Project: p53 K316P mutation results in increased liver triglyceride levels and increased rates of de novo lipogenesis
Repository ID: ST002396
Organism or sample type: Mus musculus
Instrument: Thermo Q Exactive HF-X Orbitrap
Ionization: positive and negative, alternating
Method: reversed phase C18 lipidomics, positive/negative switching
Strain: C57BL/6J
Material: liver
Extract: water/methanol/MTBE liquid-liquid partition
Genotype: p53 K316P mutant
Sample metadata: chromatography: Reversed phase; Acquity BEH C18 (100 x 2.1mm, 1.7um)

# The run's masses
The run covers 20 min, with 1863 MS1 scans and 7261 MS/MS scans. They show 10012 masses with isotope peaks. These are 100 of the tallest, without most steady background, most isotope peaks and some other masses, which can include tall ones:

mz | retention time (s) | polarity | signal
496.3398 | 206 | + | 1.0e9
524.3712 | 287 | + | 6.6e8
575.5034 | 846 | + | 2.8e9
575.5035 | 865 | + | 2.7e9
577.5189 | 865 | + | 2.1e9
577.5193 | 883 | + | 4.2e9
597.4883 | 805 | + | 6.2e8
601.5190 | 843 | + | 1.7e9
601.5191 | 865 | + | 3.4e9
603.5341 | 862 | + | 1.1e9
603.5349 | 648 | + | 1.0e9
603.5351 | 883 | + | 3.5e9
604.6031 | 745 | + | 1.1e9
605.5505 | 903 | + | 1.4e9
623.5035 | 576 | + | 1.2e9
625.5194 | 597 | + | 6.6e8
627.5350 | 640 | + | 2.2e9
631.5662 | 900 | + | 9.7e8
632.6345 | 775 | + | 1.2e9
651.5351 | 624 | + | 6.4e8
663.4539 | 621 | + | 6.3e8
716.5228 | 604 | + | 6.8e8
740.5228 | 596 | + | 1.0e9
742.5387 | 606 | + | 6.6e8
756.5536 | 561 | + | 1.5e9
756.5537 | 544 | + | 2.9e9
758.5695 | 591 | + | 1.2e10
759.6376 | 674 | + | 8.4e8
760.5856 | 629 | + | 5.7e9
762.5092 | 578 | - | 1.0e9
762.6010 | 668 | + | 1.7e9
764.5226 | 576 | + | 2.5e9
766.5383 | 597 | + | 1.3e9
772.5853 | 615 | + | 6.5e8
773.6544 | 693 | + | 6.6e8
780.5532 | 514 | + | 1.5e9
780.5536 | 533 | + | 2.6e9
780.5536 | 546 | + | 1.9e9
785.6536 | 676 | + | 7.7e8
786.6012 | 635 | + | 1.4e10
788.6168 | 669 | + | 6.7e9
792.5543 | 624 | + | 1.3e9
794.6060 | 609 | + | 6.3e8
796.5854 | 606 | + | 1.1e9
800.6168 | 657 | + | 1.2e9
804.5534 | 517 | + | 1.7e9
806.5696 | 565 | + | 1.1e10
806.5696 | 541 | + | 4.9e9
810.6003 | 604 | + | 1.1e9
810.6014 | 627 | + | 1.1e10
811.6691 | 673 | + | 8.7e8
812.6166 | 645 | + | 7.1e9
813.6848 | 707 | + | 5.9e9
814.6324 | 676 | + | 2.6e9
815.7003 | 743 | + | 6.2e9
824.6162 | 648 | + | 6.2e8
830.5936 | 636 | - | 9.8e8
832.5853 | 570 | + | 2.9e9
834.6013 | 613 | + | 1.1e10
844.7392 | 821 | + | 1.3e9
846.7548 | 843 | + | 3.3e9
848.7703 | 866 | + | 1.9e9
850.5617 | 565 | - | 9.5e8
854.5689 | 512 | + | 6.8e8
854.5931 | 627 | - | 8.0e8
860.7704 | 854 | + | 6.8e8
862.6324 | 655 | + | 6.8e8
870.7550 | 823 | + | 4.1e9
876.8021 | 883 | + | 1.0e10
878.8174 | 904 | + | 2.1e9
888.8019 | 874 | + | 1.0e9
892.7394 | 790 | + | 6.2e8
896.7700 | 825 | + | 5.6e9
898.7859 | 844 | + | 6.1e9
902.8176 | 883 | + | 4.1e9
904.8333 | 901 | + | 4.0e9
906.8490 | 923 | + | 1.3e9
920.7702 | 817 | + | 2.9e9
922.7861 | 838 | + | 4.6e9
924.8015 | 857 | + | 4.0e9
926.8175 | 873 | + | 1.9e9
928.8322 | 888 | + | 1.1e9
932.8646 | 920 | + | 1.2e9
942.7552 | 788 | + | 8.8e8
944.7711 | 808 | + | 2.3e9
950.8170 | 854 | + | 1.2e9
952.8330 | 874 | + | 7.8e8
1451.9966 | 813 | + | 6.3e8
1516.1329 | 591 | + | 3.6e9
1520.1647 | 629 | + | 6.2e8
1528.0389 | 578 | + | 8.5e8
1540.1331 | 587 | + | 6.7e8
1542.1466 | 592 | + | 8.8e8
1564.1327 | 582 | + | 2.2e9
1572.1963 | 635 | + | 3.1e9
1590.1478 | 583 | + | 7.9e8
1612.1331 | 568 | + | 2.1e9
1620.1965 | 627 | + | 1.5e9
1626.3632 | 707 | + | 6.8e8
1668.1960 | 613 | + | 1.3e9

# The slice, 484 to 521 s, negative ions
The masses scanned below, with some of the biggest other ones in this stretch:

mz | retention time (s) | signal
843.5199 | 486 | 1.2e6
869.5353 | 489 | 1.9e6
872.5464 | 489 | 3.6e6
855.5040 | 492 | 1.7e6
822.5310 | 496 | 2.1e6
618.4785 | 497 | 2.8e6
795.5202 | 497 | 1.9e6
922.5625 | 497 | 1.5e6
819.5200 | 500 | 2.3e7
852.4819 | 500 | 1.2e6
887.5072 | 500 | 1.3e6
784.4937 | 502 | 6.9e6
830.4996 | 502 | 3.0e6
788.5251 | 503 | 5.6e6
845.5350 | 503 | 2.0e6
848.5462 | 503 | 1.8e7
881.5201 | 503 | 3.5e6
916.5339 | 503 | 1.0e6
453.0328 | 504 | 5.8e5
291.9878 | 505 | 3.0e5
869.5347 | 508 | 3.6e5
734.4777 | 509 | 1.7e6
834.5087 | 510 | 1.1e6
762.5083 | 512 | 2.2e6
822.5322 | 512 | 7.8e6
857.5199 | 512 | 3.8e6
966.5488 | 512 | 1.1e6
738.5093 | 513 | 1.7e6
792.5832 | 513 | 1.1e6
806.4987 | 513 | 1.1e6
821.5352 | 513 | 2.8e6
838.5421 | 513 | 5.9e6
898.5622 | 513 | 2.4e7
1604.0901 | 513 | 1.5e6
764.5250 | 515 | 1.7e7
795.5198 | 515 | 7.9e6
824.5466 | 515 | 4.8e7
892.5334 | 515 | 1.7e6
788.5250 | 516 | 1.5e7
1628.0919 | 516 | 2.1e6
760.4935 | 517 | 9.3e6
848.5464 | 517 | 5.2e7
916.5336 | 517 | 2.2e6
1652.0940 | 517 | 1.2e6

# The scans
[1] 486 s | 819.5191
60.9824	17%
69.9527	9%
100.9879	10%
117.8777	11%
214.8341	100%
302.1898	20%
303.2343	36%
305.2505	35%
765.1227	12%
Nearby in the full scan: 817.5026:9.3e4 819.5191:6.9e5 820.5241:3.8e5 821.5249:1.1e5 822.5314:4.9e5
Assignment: Ion formula probably C46H76O10P-. Much of the strong signal is not assigned to this ion.

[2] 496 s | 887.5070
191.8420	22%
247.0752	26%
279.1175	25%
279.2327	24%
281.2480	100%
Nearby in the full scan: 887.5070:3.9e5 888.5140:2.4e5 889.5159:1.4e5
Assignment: Ion formula probably C47H77NaO12P-.
Assigned peaks: m/z 281.2480 C16H34NaO2-

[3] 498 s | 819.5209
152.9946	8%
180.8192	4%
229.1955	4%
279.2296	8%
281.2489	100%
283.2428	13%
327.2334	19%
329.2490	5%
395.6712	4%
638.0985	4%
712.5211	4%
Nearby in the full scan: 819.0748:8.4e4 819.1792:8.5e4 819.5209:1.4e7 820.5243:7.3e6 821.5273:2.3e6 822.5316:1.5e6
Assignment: Ion C46H76O10P-, likely [M-H]- of C46H77O10P; structure open. Likely class: Glycerophospholipids.
Assigned peaks: m/z 329.2490 C22H33O2- | m/z 327.2334 C22H31O2- | m/z 281.2489 C18H33O2-

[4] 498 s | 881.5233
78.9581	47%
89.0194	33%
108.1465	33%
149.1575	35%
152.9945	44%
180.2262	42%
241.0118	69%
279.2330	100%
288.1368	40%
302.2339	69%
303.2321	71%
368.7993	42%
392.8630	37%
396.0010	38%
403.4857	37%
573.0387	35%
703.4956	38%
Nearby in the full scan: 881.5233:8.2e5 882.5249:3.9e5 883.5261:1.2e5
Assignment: Lipid: PI 18:2_20:4 (C47H79O13P, [M-H]-).
Assigned peaks: m/z 288.1368 C17H20O4-• | m/z 279.2330 C18H31O2- | m/z 241.0118 C6H10O8P-

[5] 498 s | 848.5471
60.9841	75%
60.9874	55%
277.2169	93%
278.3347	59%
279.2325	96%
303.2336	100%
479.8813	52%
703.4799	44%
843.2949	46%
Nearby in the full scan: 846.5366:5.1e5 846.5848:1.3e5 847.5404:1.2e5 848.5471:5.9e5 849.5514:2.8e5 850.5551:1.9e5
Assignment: Likely the lipid PC 38:7 (C46H78NO8P, [M+HCOO]-).

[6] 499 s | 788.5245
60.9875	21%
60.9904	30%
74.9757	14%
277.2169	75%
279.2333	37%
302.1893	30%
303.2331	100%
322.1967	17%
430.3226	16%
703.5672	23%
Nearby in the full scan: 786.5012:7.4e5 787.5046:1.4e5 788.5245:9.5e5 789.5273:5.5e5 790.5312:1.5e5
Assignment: Ion C45H75NO8P-, likely [M-H]- of C45H76NO8P; structure open. Likely class: Glycerophospholipids.
Assigned peaks: m/z 303.2331 C20H31O2- | m/z 302.1893 C15H29NO3P- | m/z 279.2333 C18H31O2-
Structure candidates for C45H76NO8P [M-H]-, most likely first: CCC=CCC=CCC=CCCCCCCCC(=O)OCC(COP(=O)(O)OCCN(C)C)OC(=O)CCCC=CCC=CCC=CCC=CCCCCC 15% | CCC=CCC=CCC=CCC=CCCCCCCC(=O)OCC(COP(=O)(O)OCCN(C)C)OC(=O)CCCCCCCC=CCC=CCC=CCC 13% | other 72%

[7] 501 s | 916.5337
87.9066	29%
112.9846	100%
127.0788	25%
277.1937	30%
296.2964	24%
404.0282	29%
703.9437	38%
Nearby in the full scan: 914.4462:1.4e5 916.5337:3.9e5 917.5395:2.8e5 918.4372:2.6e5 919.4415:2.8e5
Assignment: Appears at about the same time as scan 5, and together they fit one molecule, C46H78NO8P, as [M+HCOO]- there and [M+HCOO+HCOONa]- here. So this ion is probably C48H80NNaO12P-.

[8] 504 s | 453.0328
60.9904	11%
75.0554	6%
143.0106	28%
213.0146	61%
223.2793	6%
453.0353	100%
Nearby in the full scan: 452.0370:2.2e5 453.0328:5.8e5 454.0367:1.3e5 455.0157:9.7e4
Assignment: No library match. No confident formula.

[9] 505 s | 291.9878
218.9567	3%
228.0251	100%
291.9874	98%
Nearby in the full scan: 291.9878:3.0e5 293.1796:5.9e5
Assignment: Ion formula probably C8H4F6NO2S-.

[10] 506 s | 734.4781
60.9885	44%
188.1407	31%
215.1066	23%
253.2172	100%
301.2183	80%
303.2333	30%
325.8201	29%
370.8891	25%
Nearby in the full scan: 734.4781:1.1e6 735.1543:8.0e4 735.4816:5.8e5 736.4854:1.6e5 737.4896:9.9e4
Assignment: Ion C41H69NO8P-, likely [M-H]- of C41H70NO8P; structure open. Likely class: Glycerophospholipids.
Assigned peaks: m/z 303.2333 C20H31O2- | m/z 301.2183 C20H29O2- | m/z 253.2172 C16H29O2- | m/z 215.1066 C7H20O5P-

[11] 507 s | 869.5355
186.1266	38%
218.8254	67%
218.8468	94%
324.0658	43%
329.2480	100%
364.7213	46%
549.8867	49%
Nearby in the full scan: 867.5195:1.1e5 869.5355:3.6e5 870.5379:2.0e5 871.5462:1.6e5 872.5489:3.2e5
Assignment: Ion formula probably C50H78O10P-. Much of the strong signal is not assigned to this ion.

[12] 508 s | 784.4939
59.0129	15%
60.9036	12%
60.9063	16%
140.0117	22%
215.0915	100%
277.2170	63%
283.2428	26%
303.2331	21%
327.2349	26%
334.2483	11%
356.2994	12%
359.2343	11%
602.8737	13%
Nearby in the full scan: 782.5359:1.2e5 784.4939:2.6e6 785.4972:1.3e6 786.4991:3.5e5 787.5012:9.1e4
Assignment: Lipid: PE 18:3_22:6 (C45H72NO8P, [M-H]-).
Assigned peaks: m/z 327.2349 C22H31O2- | m/z 303.2331 C20H31O2- | m/z 140.0117 C2H7NO4P-

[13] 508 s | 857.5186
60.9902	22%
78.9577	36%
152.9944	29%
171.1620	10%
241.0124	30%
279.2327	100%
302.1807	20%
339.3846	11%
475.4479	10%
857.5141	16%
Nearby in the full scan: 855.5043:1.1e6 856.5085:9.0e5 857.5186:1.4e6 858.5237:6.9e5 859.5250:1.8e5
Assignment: Lipid: PI 18:2_18:2 (C45H79O13P, [M-H]-).
Assigned peaks: m/z 857.5141 precursor | m/z 279.2327 C18H31O2- | m/z 241.0124 C6H10O8P-

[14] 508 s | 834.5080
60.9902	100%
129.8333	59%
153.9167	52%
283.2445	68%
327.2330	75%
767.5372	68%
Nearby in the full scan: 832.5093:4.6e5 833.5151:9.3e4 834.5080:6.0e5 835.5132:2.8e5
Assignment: Ion formula probably C49H73NO8P-.

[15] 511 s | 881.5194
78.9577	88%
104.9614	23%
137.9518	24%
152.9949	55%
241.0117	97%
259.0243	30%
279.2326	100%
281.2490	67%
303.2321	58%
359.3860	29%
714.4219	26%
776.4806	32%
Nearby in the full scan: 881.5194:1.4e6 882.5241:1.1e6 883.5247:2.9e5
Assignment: PI 18:2_20:4, C47H79O13P, [M-H]-; phosphatidylinositol by its class-specific fragments. Chain lengths come from the fragments; sn-positions and double-bond positions are open.
Assigned peaks: m/z 281.2490 C18H33O2- | m/z 259.0243 C6H12O9P- | m/z 241.0117 C6H10O8P-

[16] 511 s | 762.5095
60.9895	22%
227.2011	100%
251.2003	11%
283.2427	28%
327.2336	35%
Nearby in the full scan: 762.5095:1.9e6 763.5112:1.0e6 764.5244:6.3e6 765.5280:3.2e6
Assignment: Ion formula probably C43H73NO8P-. A better scan would help confirm this.

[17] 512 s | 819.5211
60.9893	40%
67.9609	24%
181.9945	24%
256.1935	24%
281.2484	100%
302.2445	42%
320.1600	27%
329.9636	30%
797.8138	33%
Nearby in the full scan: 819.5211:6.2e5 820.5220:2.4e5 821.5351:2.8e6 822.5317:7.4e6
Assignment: Composition C46H76O10P-; not identified further. A better scan would help confirm this.

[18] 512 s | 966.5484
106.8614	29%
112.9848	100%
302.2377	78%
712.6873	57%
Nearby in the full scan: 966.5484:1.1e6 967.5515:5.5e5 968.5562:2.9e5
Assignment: Ion formula probably C52H82NNaO12P-. Another ion of the same compound would help confirm this.

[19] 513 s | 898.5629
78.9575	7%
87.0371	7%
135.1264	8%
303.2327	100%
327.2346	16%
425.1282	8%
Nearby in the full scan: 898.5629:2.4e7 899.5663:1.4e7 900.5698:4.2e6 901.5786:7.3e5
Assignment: Likely the lipid PC 42:10 (C50H80NO8P, [M+HCOO]-).
Assigned peaks: m/z 327.2346 C22H31O2- | m/z 303.2327 C20H31O2-

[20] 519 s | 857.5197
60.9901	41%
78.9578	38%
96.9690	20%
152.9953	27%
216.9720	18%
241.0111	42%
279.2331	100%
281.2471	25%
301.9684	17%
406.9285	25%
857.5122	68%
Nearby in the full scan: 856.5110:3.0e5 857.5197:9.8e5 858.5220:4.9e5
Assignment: Fragments are those of a phosphatidylinositol. Mass fits PI 18:2_18:2, C45H79O13P, as [M-H]-.
Assigned peaks: m/z 857.5122 precursor | m/z 301.9684 C6H7O12P-• | m/z 279.2331 C18H31O2- | m/z 96.9690 H2O4P-

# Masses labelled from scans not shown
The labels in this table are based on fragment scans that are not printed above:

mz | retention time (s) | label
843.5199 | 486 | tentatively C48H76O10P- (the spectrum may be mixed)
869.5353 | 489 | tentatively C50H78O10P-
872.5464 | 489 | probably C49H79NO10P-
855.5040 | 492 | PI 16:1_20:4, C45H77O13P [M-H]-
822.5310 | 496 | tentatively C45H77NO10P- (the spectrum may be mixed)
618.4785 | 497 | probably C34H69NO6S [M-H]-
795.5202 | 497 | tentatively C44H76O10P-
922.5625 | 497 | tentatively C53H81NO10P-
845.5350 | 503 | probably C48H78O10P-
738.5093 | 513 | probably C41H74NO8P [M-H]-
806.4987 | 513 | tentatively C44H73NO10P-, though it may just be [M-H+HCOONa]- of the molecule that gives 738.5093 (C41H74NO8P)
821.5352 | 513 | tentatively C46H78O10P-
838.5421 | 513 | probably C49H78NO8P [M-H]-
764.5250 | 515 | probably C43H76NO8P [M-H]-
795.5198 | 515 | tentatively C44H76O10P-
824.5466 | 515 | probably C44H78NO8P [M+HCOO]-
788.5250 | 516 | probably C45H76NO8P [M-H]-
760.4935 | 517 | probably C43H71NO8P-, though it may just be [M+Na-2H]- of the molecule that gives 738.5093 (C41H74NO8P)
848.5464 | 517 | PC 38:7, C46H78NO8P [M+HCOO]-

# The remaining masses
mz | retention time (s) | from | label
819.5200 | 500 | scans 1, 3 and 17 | probably C46H77O10P [M-H]-
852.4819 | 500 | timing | probably [M-H+HCOONa]- of the molecule that gives 784.4937 (PE 18:3_22:6)
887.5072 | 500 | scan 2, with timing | probably [M-H+HCOONa]- of the molecule that gives 819.5200 (C46H77O10P)
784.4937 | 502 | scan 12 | PE 18:3_22:6, C45H72NO8P [M-H]-
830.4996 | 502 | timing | probably [M+HCOO]- of the molecule that gives 784.4937 (PE 18:3_22:6)
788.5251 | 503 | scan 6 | probably C45H76NO8P [M-H]-
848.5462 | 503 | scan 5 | likely PC 38:7, C46H78NO8P [M+HCOO]-
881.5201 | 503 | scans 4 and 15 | PI 18:2_20:4, C47H79O13P [M-H]-
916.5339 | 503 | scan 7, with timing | probably [M+HCOO+HCOONa]- of the molecule that gives 848.5462 (likely PC 38:7)
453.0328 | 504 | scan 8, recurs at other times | unlabelled (perhaps background, or a peak's tail)
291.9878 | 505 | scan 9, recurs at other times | tentatively C8H4F6NO2S- (perhaps background, or a peak's tail)
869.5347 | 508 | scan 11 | tentatively C50H78O10P- (the spectrum may be mixed)
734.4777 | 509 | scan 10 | probably C41H70NO8P [M-H]-
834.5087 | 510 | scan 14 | tentatively C49H73NO8P-
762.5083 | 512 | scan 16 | tentatively C43H73NO8P-
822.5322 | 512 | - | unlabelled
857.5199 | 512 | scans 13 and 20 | PI 18:2_18:2, C45H79O13P [M-H]-
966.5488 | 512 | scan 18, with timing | probably [M+HCOO+HCOONa]- of the molecule that gives 898.5622 (likely PC 42:10)
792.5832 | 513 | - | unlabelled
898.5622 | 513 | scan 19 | likely PC 42:10, C50H80NO8P [M+HCOO]-
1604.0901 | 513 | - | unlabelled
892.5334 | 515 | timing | probably [M+HCOO+HCOONa]- of the molecule that gives 824.5466 (C44H78NO8P)
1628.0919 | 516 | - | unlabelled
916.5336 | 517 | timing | probably [M+HCOO+HCOONa]- of the molecule that gives 848.5464 (PC 38:7)
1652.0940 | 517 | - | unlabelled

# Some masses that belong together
- At 500 s, 2 masses probably come from one molecule, C46H77O10P: 819.5200 [M-H]- and 887.5072 [M-H+HCOONa]-.
- At 502 s, 3 masses probably come from one molecule, PE 18:3_22:6 (C45H72NO8P): 784.4937 [M-H]-, 830.4996 [M+HCOO]- and 852.4819 [M-H+HCOONa]-.
- At 503 s, 2 masses probably come from one molecule, likely PC 38:7 (C46H78NO8P): 848.5462 [M+HCOO]- and 916.5339 [M+HCOO+HCOONa]-.
- At 513 s, 2 masses probably come from one molecule, likely PC 42:10 (C50H80NO8P): 898.5622 [M+HCOO]- and 966.5488 [M+HCOO+HCOONa]-.
- At 515 s, 2 masses probably come from one molecule, C44H78NO8P: 824.5466 [M+HCOO]- and 892.5334 [M+HCOO+HCOONa]-.
- At 517 s, 2 masses probably come from one molecule, PC 38:7 (C46H78NO8P): 848.5464 [M+HCOO]- and 916.5336 [M+HCOO+HCOONa]-.